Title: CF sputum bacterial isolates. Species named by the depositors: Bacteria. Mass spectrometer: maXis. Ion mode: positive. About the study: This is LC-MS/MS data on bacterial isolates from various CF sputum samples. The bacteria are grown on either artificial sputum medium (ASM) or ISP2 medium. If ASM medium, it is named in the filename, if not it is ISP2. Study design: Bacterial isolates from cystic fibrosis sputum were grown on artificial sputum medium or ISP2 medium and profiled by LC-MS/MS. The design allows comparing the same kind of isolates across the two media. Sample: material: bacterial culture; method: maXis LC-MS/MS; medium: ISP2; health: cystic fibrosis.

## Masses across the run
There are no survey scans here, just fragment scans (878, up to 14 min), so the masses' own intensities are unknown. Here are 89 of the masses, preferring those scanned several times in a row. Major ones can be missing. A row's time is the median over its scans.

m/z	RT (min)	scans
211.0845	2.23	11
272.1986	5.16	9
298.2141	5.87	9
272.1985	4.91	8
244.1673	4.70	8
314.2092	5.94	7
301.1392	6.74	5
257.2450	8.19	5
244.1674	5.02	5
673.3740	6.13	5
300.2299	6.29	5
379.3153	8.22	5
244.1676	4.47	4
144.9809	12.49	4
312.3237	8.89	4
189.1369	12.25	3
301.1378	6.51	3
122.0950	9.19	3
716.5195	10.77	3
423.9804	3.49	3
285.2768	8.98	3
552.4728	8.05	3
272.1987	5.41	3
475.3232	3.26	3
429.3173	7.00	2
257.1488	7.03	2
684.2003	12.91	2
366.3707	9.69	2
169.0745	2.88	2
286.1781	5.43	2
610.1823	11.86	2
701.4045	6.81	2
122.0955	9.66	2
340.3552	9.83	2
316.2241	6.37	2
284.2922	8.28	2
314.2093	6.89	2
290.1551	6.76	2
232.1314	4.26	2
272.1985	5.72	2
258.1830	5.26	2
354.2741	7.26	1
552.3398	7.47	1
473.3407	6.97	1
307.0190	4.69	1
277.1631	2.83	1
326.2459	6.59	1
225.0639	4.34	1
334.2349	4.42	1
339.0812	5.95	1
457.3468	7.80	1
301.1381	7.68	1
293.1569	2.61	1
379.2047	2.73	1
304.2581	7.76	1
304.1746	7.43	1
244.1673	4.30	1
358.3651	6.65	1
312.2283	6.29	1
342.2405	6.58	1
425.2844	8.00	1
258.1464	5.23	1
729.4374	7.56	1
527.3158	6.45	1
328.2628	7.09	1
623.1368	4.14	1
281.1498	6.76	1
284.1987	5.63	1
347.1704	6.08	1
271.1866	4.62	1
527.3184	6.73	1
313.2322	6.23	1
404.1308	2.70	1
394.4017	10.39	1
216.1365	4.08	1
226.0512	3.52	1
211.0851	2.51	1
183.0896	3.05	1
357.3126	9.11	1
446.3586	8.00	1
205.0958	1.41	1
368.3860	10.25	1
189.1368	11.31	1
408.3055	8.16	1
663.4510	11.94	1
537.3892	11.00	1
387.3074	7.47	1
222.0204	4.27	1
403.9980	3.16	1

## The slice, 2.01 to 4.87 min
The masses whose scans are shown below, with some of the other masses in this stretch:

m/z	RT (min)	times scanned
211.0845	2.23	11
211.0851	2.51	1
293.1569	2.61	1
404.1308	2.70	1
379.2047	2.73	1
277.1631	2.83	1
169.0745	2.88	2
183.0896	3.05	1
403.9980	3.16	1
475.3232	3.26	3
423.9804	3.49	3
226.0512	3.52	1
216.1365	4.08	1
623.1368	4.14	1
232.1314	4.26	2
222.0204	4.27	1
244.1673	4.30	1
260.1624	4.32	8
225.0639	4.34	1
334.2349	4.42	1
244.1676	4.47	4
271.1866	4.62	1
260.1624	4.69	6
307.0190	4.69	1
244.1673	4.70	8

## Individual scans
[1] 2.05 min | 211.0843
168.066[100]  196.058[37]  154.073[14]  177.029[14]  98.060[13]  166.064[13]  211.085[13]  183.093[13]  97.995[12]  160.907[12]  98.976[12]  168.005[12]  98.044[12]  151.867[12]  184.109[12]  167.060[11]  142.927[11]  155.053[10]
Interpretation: Ion formula C13H11N2O+; adduct and structure open. This scan alone may not settle the call. Much of the strong signal is not assigned to this ion.

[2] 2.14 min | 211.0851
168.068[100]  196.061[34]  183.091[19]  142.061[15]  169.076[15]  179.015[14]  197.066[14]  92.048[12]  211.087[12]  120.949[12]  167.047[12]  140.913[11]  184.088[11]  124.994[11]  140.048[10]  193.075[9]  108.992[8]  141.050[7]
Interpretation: Likely formula C13H10N2O ([M+H]+, ion C13H11N2O+). Much of the strong signal is not assigned to this ion.

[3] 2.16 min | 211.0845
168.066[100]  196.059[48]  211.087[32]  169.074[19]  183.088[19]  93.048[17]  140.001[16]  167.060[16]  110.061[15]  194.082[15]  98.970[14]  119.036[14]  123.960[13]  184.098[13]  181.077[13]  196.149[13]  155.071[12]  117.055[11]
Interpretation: Tentative composition C13H11N2O+. Much of the strong signal is not assigned to this ion.

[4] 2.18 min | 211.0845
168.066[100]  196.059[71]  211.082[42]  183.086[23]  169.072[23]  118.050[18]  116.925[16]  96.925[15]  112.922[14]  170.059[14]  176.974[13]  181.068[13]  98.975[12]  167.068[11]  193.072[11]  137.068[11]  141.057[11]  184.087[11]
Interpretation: Likely formula C13H10N2O ([M+H]+, ion C13H11N2O+). Much of the strong signal is not assigned to this ion.

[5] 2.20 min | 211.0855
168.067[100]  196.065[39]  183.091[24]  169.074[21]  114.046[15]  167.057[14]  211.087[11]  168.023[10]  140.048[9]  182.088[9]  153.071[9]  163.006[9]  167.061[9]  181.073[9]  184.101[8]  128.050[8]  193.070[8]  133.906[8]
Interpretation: Ion formula C13H11N2O+; adduct and structure open.

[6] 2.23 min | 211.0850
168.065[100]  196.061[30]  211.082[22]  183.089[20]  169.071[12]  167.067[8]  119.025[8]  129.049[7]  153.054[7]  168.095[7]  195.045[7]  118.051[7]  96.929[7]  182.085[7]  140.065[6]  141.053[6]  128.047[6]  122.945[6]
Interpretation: Ion formula C13H11N2O+; adduct and structure open. This scan alone may not settle the call. Much of the strong signal is not assigned to this ion.

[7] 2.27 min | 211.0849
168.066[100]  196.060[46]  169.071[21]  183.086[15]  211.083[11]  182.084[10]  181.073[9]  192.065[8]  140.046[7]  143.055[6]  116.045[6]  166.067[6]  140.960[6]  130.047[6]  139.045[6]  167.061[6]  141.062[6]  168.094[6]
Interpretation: Ion formula C13H11N2O+; adduct and structure open. This scan alone may not settle the call. Much of the strong signal is not assigned to this ion.

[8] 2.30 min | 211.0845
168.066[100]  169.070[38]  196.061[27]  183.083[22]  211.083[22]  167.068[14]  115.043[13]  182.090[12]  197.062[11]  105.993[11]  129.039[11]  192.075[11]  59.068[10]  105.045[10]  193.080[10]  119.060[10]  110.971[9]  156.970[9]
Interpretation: Tentative composition C13H11N2O+. Much of the strong signal is not assigned to this ion.

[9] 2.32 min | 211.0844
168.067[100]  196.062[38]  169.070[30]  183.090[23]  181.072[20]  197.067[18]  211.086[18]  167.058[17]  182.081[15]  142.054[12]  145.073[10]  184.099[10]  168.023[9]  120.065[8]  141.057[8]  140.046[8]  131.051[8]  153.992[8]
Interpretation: Ion formula C13H11N2O+; adduct and structure open. This scan alone may not settle the call.

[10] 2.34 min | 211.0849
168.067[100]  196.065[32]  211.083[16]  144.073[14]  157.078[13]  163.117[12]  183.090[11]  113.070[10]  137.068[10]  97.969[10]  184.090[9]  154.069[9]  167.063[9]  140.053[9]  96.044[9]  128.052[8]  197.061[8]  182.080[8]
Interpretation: Likely formula C13H10N2O ([M+H]+, ion C13H11N2O+).

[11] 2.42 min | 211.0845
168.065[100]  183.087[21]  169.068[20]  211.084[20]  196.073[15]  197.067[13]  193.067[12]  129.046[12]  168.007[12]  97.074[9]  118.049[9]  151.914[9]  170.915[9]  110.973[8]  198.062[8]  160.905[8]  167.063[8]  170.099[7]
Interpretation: Tentative composition C13H11N2O+. This scan alone may not settle the call. Much of the strong signal is not assigned to this ion.

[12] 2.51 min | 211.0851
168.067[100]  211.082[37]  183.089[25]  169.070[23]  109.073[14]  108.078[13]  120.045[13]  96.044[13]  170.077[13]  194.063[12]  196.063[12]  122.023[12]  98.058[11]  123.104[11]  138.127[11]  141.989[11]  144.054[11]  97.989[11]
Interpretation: Tentative composition C13H11N2O+.

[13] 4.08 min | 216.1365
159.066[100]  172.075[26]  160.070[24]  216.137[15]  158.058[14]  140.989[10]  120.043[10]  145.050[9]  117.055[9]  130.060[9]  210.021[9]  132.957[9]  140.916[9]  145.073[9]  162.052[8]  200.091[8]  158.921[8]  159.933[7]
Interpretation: Tentative composition C14H18NO+. Much of the strong signal is not assigned to this ion.

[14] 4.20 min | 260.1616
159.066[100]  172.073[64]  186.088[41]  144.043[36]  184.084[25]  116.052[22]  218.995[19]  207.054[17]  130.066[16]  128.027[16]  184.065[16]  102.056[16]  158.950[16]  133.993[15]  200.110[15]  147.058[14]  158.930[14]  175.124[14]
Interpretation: Tentative composition C16H22NO2+. This scan alone may not settle the call. Much of the strong signal is not assigned to this ion.

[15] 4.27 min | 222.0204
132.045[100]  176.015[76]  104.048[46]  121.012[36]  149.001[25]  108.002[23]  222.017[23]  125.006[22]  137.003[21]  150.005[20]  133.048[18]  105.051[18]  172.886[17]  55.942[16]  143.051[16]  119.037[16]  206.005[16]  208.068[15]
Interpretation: Tentative composition C10H8NO3S+.

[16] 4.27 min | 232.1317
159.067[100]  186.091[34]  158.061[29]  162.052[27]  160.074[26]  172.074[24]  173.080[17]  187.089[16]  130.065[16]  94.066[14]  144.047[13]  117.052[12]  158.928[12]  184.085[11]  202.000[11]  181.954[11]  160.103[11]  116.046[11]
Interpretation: [M+H]+ of C14H17NO2; best candidate, uncertain: 1-hydroxy-2-pentylquinolin-4-one, CCCCCc1cc(=O)c2ccccc2n1O. Much of the strong signal is not assigned to this ion.

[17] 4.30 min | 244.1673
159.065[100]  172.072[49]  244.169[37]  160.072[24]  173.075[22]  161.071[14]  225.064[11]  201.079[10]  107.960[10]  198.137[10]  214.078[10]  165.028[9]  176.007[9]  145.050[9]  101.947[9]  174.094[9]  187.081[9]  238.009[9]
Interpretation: Tentative composition C16H22NO+. Much of the strong signal is not assigned to this ion.

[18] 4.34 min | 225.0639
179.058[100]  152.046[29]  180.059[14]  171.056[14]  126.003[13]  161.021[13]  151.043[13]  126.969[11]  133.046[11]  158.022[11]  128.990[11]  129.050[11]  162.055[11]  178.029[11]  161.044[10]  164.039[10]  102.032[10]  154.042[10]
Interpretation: Tentative composition C13H9N2O2+.

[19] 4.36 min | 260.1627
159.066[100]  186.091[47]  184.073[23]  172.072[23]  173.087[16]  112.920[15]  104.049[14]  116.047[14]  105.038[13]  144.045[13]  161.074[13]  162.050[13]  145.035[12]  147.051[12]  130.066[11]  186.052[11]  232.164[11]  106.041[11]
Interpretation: Tentative composition C16H22NO2+. Much of the strong signal is not assigned to this ion.

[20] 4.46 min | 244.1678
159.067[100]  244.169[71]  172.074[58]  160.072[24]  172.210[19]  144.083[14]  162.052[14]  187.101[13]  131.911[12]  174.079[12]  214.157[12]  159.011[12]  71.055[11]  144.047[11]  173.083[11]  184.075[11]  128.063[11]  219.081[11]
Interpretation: Tentative composition C16H22NO+. Much of the strong signal is not assigned to this ion.

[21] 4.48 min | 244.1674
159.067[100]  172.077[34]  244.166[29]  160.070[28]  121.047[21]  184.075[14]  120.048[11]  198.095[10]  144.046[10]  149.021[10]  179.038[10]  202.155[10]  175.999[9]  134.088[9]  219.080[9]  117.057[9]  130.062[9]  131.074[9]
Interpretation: Tentative composition C16H22NO+.

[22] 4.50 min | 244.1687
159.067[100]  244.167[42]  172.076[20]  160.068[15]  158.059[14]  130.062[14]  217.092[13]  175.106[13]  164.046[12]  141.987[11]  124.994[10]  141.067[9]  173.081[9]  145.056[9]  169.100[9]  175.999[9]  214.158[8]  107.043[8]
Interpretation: Tentative composition C16H22NO+. Confidence 0.89.
Assigned peaks:
158.059 = C10H8NO+ (C6H14 lost)
159.067 = C10H9NO+•
172.076 = C11H10NO+ (C5H12 lost)
214.158 = C15H20N+ (CH2O lost)
244.167 = precursor
Chance of each structure for C16H21NO [M+H]+:
0.07 HHQ, CCCCCCCc1cc(=O)c2ccccc2[nH]1
0.03 2-hexyl-3-methyl-1H-quinolin-4-one, CCCCCCc1[nH]c2ccccc2c(=O)c1C (in silico)
0.90 something else

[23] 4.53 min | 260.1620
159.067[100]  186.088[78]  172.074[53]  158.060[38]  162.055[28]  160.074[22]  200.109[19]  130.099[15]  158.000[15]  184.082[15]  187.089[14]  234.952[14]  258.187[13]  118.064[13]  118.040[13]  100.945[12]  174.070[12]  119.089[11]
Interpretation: Tentative composition C16H22NO2+.

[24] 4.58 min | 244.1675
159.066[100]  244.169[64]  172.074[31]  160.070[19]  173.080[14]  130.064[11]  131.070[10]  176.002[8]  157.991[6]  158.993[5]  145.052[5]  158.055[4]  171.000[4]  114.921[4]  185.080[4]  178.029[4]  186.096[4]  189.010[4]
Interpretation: Tentative composition C16H22NO+. This scan alone may not settle the call. Much of the strong signal is not assigned to this ion.

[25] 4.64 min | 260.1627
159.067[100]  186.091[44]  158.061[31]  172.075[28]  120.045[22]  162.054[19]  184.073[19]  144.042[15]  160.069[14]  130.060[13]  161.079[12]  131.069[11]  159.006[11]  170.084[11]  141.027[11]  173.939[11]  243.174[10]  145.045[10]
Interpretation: Tentative composition C16H22NO2+.

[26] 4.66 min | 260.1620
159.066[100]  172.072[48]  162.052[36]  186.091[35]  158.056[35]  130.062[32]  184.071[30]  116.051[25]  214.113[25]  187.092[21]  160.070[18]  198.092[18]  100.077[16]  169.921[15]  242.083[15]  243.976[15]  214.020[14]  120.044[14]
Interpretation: Tentative composition C16H22NO2+. Much of the strong signal is not assigned to this ion.

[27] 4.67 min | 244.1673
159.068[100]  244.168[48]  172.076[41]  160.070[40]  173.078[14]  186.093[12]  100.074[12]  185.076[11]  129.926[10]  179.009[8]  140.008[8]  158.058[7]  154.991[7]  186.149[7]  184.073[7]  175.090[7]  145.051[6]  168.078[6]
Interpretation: Tentative composition C16H22NO+. Confidence 0.90.
Assigned peaks:
159.068 = C10H9NO+•
172.076 = C11H10NO+ (C5H12 lost)
244.168 = precursor
Chance of each structure for C16H21NO [M+H]+:
0.13 2-(5-methylhexyl)-1H-quinolin-4-one, CC(C)CCCCc1cc(=O)c2ccccc2[nH]1
0.11 HHQ, CCCCCCCc1cc(=O)c2ccccc2[nH]1
0.76 something else

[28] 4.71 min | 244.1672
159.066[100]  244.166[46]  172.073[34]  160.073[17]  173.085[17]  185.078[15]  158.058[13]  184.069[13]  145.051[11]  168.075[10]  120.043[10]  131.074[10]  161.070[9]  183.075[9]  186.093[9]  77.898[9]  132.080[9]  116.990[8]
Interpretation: Tentative composition C16H22NO+. Much of the strong signal is not assigned to this ion.

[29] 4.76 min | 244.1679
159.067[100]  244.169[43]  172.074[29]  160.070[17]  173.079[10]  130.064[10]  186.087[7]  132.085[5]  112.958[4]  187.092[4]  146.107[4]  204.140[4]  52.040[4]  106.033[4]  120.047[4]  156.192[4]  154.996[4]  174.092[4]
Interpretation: Ion formula C16H22NO+; adduct and structure open.

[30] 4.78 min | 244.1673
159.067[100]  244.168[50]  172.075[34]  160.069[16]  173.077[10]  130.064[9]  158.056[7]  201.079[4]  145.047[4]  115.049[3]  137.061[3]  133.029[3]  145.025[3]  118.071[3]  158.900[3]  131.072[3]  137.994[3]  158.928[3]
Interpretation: Likely formula C16H21NO ([M+H]+, ion C16H22NO+). Confidence 0.78. Likely class: Quinolines and derivatives. This scan alone may not settle the call.
Assigned peaks:
159.067 = C10H9NO+•
172.075 = C11H10NO+ (C5H12 lost)
244.168 = precursor

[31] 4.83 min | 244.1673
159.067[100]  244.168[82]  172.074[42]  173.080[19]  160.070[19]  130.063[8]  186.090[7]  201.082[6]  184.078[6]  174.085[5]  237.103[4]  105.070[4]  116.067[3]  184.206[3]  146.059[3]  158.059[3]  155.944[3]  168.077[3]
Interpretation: Ion formula C16H22NO+; adduct and structure open. This scan alone may not settle the call.

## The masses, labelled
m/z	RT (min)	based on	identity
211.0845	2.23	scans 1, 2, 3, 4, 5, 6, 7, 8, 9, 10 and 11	probably C13H10N2O [M+H]+ (the spectrum may be mixed)
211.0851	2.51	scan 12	tentatively C13H11N2O+
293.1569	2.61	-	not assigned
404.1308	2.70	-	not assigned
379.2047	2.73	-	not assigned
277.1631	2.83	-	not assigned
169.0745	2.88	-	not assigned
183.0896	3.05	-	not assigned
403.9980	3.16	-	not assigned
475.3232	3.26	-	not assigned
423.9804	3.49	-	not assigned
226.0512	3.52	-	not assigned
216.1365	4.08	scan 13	tentatively C14H18NO+ (the spectrum may be mixed)
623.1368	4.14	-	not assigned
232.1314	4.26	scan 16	tentatively 1-hydroxy-2-pentylquinolin-4-one, C14H17NO2 [M+H]+ (the spectrum may be mixed)
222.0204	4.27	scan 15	tentatively C10H8NO3S+
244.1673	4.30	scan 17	tentatively C16H22NO+ (the spectrum may be mixed)
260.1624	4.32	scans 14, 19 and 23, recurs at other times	tentatively C16H22NO2+ (the spectrum may be mixed) (perhaps background, or a peak's tail)
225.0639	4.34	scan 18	tentatively C13H9N2O2+
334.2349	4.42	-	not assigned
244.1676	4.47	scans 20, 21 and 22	tentatively C16H22NO+ (the spectrum may be mixed)
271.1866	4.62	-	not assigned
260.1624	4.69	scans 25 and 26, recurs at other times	tentatively C16H22NO2+ (perhaps background, or a peak's tail)
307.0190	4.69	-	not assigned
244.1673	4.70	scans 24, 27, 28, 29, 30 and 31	probably C16H21NO [M+H]+